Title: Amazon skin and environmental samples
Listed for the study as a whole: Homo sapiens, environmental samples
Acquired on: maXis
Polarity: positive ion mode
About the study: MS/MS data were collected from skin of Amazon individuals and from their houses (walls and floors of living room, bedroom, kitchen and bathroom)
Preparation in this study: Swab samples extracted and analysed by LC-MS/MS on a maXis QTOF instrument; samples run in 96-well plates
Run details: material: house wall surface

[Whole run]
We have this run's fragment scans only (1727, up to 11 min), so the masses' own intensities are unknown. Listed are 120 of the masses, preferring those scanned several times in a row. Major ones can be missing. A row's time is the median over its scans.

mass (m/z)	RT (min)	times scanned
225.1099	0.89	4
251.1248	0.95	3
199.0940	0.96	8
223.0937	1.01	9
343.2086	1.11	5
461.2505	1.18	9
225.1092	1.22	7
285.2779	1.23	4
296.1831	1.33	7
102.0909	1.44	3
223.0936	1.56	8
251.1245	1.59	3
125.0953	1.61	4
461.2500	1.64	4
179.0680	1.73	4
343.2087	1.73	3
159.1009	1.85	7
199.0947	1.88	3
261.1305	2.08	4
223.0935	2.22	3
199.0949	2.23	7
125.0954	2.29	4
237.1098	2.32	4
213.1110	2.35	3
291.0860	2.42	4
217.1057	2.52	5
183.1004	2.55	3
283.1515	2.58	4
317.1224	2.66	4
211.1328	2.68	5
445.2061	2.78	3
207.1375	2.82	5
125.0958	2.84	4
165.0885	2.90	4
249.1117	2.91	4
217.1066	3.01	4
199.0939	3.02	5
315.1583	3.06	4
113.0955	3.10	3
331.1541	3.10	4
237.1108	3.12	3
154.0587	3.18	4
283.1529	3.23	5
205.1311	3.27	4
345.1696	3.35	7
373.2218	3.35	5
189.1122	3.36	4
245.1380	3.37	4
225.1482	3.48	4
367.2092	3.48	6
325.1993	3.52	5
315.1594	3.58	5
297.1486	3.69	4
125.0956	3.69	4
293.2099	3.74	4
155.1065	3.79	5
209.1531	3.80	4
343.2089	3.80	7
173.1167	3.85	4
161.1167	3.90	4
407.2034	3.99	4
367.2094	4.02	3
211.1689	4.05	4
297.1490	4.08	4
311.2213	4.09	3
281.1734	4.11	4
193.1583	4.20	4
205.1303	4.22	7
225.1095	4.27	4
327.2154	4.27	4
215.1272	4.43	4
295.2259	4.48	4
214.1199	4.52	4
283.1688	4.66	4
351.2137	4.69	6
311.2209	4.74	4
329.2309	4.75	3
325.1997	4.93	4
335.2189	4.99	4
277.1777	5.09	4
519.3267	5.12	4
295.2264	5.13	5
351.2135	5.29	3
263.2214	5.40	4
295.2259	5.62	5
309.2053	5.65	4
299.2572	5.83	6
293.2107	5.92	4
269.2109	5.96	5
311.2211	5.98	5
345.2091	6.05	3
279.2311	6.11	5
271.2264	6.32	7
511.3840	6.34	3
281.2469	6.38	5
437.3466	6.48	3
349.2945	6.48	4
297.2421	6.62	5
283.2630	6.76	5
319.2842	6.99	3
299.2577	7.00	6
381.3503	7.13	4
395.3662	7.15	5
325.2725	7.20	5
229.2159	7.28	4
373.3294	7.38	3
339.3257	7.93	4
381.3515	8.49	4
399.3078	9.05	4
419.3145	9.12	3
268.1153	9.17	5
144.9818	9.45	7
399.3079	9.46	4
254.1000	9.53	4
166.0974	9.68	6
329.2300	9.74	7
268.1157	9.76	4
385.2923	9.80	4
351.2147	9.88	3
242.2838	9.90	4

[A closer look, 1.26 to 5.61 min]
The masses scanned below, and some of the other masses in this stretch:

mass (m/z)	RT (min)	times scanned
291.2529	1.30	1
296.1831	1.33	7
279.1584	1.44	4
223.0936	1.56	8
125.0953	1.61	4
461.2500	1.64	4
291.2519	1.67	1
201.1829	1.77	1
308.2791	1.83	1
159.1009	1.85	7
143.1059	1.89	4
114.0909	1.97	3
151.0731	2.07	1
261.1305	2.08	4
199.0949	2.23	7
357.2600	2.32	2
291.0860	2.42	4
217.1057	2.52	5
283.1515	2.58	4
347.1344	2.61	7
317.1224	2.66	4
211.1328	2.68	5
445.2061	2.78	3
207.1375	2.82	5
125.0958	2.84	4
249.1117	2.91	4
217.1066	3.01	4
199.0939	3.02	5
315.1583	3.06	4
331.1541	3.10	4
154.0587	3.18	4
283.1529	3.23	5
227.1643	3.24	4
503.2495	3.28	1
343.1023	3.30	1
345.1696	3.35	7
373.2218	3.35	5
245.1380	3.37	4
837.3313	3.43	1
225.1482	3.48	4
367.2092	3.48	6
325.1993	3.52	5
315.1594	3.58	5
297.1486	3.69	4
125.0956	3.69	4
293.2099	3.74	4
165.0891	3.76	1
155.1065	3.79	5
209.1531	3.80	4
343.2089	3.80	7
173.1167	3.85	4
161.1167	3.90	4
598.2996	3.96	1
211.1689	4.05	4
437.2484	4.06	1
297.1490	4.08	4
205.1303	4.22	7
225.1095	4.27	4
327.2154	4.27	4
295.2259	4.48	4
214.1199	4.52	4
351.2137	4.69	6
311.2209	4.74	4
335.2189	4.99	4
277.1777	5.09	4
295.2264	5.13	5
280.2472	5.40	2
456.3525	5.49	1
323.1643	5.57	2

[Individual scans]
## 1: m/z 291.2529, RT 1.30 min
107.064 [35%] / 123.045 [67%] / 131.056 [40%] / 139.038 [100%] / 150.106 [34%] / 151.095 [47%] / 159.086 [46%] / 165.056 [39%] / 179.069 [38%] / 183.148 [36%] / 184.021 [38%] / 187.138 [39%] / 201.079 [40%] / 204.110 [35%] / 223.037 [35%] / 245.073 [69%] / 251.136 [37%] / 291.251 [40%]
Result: Ion formula probably C16H35O4+. This spectrum alone may not be enough to confirm it. Some main peaks are unassigned, so the spectrum may be mixed.

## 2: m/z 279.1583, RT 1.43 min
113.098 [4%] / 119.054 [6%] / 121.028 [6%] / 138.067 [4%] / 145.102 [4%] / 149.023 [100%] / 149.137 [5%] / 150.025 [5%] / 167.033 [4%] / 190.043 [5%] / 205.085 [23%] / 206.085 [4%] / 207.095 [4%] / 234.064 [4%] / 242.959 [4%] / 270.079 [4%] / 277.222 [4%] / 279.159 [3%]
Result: Ion C16H23O4+, likely [M+H]+ of C16H22O4; structure open. Confidence 0.92. Class: Benzene and substituted derivatives.
Possible structures for C16H22O4 [M+H]+ (probability):
- 0.19 Dibutyl phthalate, CCCCOC(=O)c1ccccc1C(=O)OCCCC
- 0.06 Diisobutyl phthalate, CC(C)COC(=O)c1ccccc1C(=O)OCC(C)C
- 0.75 not listed
Annotated peaks:
- 121.028 = C7H5O2+
- 149.023 = C8H5O3+
- 205.085 = C12H13O3+ loss of C4H10O
- 279.159 = C16H23O4+ precursor

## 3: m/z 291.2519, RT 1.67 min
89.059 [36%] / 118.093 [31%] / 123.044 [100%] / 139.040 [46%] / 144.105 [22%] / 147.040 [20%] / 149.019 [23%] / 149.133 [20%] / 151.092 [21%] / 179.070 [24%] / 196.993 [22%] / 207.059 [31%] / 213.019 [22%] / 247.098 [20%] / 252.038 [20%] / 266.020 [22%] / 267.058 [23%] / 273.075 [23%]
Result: By mass alone: 89.059 C4H9O2+. Commonly read as 89.059 (polyethylene glycol unit), though other structures fit.

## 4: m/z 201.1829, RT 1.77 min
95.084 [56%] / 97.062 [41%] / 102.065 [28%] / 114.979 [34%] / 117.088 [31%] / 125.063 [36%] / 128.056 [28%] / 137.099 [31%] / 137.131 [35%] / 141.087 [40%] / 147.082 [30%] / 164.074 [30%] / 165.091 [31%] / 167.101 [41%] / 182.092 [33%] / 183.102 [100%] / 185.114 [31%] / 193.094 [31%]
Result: Unknown.

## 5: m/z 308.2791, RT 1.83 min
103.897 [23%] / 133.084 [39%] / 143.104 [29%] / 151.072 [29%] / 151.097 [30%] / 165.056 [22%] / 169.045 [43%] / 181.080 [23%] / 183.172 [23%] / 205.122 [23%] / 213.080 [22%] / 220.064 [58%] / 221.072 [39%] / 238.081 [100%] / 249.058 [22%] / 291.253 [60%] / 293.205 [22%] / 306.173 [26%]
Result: Neutral losses: NH3 to 291.253.

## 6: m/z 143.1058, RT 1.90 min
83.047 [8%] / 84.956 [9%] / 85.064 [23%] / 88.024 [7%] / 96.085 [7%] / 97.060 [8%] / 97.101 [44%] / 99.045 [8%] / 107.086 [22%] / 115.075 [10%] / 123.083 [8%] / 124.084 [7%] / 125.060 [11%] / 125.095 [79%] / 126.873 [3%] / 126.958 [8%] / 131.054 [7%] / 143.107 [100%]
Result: Ion C8H15O2+, likely [M+H]+ of C8H14O2; structure open. Confidence 0.93.
Possible structures for C8H14O2 [M+H]+ (probability):
- 0.09 gamma-Octanolactone, CCCCC1CCC(=O)O1
- 0.04 3,6-Octanedione, CCC(=O)CCC(=O)CC
- 0.04 6-methylheptane-2,5-dione, CC(=O)CCC(=O)C(C)C
- 0.03 3-methylheptane-2,6-dione, CC(=O)CCC(C)C(C)=O
- 0.03 2,5-Octanedione, CCCC(=O)CCC(C)=O
- 0.77 not listed
Annotated peaks:
- 85.064 = C5H9O+ loss of C3H6O
- 97.101 = C7H13+ loss of CH2O2
- 99.045 = C5H7O2+ loss of C3H8
- 107.086 = C8H11+ loss of 2 H2O
- 115.075 = C6H11O2+ loss of C2H4
- 125.095 = C8H13O+ loss of H2O
- 143.107 = C8H15O2+ precursor

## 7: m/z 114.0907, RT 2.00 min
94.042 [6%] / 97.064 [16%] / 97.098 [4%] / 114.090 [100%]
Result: Ion formula C6H12NO+; adduct and structure open. Confidence 0.99.
Annotated peaks:
- 97.064 = C6H9O+ loss of NH3
- 114.090 = C6H12NO+ precursor

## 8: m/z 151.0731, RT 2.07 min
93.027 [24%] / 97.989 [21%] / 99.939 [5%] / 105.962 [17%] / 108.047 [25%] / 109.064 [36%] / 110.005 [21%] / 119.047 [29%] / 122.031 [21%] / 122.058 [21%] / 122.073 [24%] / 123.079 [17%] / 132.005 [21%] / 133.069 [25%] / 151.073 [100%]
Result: Ion formula probably C7H12NaO2+.

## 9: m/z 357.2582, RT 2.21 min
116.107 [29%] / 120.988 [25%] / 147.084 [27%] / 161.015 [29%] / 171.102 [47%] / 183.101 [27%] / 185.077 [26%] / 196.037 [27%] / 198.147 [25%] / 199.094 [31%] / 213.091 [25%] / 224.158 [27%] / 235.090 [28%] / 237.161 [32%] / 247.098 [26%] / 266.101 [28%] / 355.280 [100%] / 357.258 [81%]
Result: Unknown.

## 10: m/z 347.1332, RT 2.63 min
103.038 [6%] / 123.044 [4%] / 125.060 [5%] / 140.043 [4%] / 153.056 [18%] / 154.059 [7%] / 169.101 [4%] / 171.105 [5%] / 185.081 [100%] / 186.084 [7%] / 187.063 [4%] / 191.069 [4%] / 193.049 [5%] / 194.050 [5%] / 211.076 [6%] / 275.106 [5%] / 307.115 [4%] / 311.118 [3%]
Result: Ion C15H23O9+, likely [M+H]+ of C15H22O9; structure open. Confidence 0.91.
Annotated peaks:
- 103.038 = C4H7O3+
- 125.060 = C7H9O2+
- 153.056 = C8H9O3+
- 169.101 = C13H13+
- 185.081 = C9H13O4+
- 211.076 = C14H11O2+

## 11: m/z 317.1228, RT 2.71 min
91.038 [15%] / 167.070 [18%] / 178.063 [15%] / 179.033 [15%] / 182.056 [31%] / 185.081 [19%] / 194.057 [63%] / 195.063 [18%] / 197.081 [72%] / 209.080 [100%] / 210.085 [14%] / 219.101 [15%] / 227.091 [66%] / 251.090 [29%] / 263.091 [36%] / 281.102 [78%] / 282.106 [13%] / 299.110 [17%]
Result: Ion formula C14H21O8+; adduct and structure open. May be an in-source fragment. Confidence 1.00.
Annotated peaks:
- 167.070 = C9H11O3+
- 178.063 = C10H10O3+•
- 185.081 = C9H13O4+
- 194.057 = C10H10O4+•
- 197.081 = C10H13O4+
- 209.080 = C11H13O4+
- 219.101 = C13H15O3+
- 227.091 = C11H15O5+ loss of C3H6O3
- 251.090 = C13H15O5+
- 263.091 = C14H15O5+ loss of 3 H2O
- 281.102 = C14H17O6+ loss of 2 H2O

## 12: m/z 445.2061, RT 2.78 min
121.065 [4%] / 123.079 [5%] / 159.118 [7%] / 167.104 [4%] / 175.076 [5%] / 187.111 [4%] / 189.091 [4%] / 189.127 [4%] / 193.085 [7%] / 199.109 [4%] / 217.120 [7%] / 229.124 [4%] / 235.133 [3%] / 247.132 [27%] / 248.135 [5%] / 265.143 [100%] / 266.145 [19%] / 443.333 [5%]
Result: [M+H]+ of C21H32O10; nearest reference CC(C=CC1(O)C2(C)COC1(C)CC(OC1OC(CO)C(O)C(O)C1O)C2)=CC(=O)O, or a close isomer. (Prenol lipids).
Annotated peaks:
- 187.111 = C13H15O+
- 193.085 = C11H13O3+
- 229.124 = C15H17O2+
- 235.133 = C14H19O3+
- 247.132 = C15H19O3+
- 265.143 = C15H21O4+

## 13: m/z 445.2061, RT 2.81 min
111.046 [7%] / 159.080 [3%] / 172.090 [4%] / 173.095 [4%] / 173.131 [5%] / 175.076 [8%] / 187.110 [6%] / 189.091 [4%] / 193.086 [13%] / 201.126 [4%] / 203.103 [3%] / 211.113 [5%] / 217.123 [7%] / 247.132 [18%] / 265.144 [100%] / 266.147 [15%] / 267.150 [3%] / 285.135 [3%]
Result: [M+H]+ of C21H32O10; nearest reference CC12CC(OC3OC(CO)C(O)C(O)C3O)CC(C)(CO1)C2(O)C=CC(C)=CC(=O)O, or a close isomer. Belongs to Prenol lipids.
Annotated peaks:
- 159.080 = C11H11O+
- 173.095 = C12H13O+
- 173.131 = C13H17+
- 175.076 = C11H11O2+
- 189.091 = C12H13O2+
- 193.086 = C11H13O3+
- 201.126 = C14H17O+
- 211.113 = C15H15O+
- 217.123 = C14H17O2+
- 247.132 = C15H19O3+
- 265.144 = C15H21O4+

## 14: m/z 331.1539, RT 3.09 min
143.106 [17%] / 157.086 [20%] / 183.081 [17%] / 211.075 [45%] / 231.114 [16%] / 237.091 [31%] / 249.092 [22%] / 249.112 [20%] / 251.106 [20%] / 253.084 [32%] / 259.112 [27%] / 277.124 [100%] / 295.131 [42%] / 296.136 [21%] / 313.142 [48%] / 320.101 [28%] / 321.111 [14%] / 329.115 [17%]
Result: Ion formula C19H23O5+; adduct and structure open. Confidence 0.98.
Annotated peaks:
- 143.106 = C8H15O2+
- 157.086 = C8H13O3+
- 183.081 = C13H11O+
- 211.075 = C14H11O2+
- 237.091 = C16H13O2+
- 249.092 = C17H13O2+
- 249.112 = C14H17O4+ loss of C5H6O
- 251.106 = C17H15O2+
- 253.084 = C16H13O3+
- 259.112 = C19H15O+
- 277.124 = C19H17O2+ loss of 3 H2O
- 313.142 = C19H21O4+ loss of H2O

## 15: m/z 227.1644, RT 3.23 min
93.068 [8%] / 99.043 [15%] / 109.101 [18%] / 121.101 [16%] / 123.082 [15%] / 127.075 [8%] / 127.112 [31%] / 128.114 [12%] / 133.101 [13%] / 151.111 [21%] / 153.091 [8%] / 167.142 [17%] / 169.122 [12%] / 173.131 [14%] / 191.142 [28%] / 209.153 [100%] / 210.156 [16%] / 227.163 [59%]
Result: Ion formula C13H23O3+; adduct and structure open. Confidence 1.00.
Annotated peaks:
- 99.043 = C5H7O2+
- 109.101 = C8H13+
- 121.101 = C9H13+
- 127.075 = C7H11O2+
- 127.112 = C8H15O+
- 133.101 = C10H13+
- 151.111 = C10H15O+ loss of C3H8O2
- 153.091 = C9H13O2+ loss of C4H10O
- 167.142 = C11H19O+ loss of C2H4O2
- 169.122 = C10H17O2+ loss of C3H6O
- 209.153 = C13H21O2+ loss of H2O
- 227.163 = C13H23O3+ precursor

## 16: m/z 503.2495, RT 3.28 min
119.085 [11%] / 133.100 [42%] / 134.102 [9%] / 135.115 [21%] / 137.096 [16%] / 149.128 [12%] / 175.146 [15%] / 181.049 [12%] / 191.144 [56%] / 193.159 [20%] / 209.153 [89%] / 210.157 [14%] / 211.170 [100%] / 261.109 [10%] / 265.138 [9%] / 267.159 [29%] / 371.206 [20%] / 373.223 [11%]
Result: Ion C24H39O11+, likely [M+H]+ of C24H38O11; structure open. Confidence 0.93.
Annotated peaks:
- 119.085 = C9H11+
- 133.100 = C10H13+
- 137.096 = C9H13O+
- 181.049 = C9H9O4+
- 191.144 = C13H19O+
- 193.159 = C13H21O+
- 209.153 = C13H21O2+
- 211.170 = C13H23O2+
- 267.159 = C15H23O4+
- 371.206 = C19H31O7+
- 373.223 = C19H33O7+

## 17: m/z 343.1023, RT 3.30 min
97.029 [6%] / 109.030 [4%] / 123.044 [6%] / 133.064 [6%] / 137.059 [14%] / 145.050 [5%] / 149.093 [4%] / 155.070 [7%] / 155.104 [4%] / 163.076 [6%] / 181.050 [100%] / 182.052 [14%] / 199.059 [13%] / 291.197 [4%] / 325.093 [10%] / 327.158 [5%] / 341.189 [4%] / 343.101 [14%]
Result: Ion formula C15H19O9+; adduct and structure open. Confidence 0.99.
Annotated peaks:
- 97.029 = C5H5O2+
- 123.044 = C7H7O2+
- 133.064 = C9H9O+
- 137.059 = C8H9O2+
- 145.050 = C6H9O4+
- 155.070 = C8H11O3+
- 163.076 = C10H11O2+
- 181.050 = C9H9O4+
- 199.059 = C9H11O5+
- 325.093 = C15H17O8+ loss of H2O
- 343.101 = C15H19O9+ precursor

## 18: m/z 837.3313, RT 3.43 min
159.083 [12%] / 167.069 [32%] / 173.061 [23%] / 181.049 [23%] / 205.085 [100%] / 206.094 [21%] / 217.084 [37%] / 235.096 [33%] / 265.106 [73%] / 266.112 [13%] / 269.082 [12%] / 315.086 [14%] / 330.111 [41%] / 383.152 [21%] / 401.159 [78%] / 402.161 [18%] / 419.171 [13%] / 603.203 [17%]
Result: Ion formula C44H53O16+; adduct and structure open. Confidence 1.00.
Annotated peaks:
- 181.049 = C9H9O4+
- 205.085 = C12H13O3+
- 206.094 = C12H14O3+•
- 235.096 = C13H15O4+
- 265.106 = C14H17O5+
- 269.082 = C16H13O4+
- 315.086 = C17H15O6+
- 330.111 = C18H18O6+•
- 401.159 = C22H25O7+
- 419.171 = C22H27O8+
- 603.203 = C30H35O13+

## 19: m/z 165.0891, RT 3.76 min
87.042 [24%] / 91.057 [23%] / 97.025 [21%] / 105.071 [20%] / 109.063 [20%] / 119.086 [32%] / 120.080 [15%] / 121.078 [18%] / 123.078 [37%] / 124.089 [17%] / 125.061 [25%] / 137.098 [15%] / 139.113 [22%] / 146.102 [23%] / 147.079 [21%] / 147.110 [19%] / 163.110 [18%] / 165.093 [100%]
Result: Neutral losses: H2O to 147.079, C2H2O to 123.078, C6H6 to 87.042.

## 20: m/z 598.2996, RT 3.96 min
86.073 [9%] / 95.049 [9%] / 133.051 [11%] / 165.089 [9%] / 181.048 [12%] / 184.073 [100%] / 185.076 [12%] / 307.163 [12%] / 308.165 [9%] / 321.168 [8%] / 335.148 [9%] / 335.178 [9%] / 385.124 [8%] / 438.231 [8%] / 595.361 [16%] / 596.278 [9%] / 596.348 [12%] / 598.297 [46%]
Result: By mass alone: 95.049 C6H7O+.

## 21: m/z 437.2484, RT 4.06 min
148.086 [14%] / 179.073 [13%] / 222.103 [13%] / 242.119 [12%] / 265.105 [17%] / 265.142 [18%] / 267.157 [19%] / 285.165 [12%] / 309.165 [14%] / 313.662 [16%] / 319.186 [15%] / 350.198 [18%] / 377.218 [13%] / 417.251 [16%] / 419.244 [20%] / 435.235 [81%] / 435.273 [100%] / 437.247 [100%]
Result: By mass alone: 148.086 C8H10N3+.

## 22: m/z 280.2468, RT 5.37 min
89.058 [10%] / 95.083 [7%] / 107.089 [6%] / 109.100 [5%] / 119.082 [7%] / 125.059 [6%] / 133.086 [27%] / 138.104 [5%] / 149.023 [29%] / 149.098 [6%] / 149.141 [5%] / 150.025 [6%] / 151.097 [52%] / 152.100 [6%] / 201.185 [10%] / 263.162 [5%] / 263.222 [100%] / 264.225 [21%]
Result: Ion C14H34NO4+, likely [M+NH4]+ of C14H30O4; structure open. Confidence 0.92. Class: Organooxygen compounds.
Possible structures for C14H30O4 [M+NH4]+ (probability):
- 0.18 2-[2-(2-octoxyethoxy)ethoxy]ethanol, CCCCCCCCOCCOCCOCCO
- 0.05 2-[2-[2-(6-methylheptoxy)ethoxy]ethoxy]ethanol, CC(C)CCCCCOCCOCCOCCO
- 0.04 2-[2-[2-(5-methylheptoxy)ethoxy]ethoxy]ethanol, CCC(C)CCCCOCCOCCOCCO
- 0.73 not listed
Annotated peaks:
- 151.097 = C6H15O4+
- 201.185 = C12H25O2+
- 263.222 = C14H31O4+ loss of NH3

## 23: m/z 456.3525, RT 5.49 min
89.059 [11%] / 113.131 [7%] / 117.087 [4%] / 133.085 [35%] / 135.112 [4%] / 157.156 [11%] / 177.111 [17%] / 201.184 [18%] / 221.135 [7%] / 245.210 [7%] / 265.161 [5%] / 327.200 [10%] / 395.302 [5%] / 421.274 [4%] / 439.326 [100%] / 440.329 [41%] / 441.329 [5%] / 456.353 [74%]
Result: Ion C22H50NO8+, likely [M+NH4]+ of C22H46O8; structure open. Confidence 0.97. Class: Organooxygen compounds.
Possible structures for C22H46O8 [M+NH4]+ (probability):
- 0.27 CCCCCCCCOCCOCCOCCOCCOCCOCCOCCO
- 0.03 CCCCC(CC)COCCOCCOCCOCCOCCOCCOCCO
- 0.70 not listed
Annotated peaks:
- 89.059 = C4H9O2+
- 133.085 = C6H13O3+
- 177.111 = C8H17O4+
- 201.184 = C12H25O2+
- 245.210 = C14H29O3+
- 327.200 = C14H31O8+
- 395.302 = C20H43O7+ loss of C2H7NO
- 439.326 = C22H47O8+ loss of NH3
- 456.353 = C22H50NO8+ precursor

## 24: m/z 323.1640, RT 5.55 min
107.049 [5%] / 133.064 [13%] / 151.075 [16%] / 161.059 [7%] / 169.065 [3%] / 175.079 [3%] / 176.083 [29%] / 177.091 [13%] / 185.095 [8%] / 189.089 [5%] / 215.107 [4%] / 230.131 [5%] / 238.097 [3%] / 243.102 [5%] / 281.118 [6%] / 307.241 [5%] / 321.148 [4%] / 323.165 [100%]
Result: Ion formula C21H23O3+; adduct and structure open. Confidence 0.94.
Annotated peaks:
- 107.049 = C7H7O+
- 133.064 = C9H9O+
- 151.075 = C9H11O2+
- 161.059 = C10H9O2+
- 169.065 = C12H9O+
- 176.083 = C11H12O2+•
- 177.091 = C11H13O2+
- 215.107 = C14H15O2+
- 230.131 = C15H18O2+•
- 243.102 = C15H15O3+ loss of C6H8
- 281.118 = C18H17O3+ loss of C3H6
- 323.165 = C21H23O3+ precursor

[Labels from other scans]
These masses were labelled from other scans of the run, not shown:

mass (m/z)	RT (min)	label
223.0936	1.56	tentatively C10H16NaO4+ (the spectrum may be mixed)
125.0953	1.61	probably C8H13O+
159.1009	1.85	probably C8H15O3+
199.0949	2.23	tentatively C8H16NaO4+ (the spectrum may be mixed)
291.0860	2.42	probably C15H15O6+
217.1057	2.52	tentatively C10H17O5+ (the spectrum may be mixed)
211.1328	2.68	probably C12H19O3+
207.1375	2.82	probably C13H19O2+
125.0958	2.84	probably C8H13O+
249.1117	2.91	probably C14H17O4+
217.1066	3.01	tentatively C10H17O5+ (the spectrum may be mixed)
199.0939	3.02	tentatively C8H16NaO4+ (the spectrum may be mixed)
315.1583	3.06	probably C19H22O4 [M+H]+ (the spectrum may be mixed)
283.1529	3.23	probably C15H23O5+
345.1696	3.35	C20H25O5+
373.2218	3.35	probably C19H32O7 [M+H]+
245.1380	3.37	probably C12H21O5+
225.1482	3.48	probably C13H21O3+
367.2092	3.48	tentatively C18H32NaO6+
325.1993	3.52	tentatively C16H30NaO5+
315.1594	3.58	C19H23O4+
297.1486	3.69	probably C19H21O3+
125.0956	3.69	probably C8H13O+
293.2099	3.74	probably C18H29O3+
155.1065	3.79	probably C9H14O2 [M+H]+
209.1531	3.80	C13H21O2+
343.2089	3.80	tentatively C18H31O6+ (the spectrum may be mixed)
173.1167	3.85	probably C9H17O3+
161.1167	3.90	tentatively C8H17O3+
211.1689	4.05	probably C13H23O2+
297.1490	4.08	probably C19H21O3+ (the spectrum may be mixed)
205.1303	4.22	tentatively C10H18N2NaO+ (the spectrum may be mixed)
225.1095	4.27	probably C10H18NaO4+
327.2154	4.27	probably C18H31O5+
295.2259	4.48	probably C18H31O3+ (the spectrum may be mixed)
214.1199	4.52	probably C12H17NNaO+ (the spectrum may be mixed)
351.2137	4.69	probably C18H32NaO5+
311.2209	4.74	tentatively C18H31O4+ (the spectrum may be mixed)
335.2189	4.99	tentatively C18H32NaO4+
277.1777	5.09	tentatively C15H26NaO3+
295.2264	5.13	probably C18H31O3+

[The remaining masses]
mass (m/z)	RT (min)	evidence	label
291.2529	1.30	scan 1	tentatively C16H35O4+ (the spectrum may be mixed)
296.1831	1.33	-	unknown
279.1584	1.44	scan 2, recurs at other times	probably C16H22O4 [M+H]+ (perhaps background, or a peak's tail)
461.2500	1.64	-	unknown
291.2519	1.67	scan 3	unknown
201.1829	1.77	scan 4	unknown
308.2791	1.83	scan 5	unknown
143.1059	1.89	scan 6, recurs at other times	probably C8H14O2 [M+H]+ (perhaps background, or a peak's tail)
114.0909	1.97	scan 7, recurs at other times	C6H12NO+ (perhaps background, or a peak's tail)
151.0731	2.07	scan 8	tentatively C7H12NaO2+
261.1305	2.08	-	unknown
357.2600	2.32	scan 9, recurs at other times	unknown (perhaps background, or a peak's tail)
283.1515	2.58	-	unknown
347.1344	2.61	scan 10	probably C15H22O9 [M+H]+
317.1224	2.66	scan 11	C14H21O8+
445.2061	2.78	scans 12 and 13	tentatively CC(C=CC1(O)C2(C)COC1(C)CC(OC1OC(CO)C(O)C(O)C1O)C2)=CC(=O)O or an isomer, C21H32O10 [M+H]+
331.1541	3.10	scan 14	C19H23O5+
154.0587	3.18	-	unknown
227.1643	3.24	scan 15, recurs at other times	C13H23O3+ (perhaps background, or a peak's tail)
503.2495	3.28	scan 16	probably C24H38O11 [M+H]+
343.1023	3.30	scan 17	C15H19O9+
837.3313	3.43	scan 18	C44H53O16+
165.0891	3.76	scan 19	unknown
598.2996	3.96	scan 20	unknown
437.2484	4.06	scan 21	unknown
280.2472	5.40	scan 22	probably C14H30O4 [M+NH4]+, in a PEG-type series, so probably a contaminant
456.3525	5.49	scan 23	probably C22H46O8 [M+NH4]+, in a PEG-type series, so probably a contaminant
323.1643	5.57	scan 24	C21H23O3+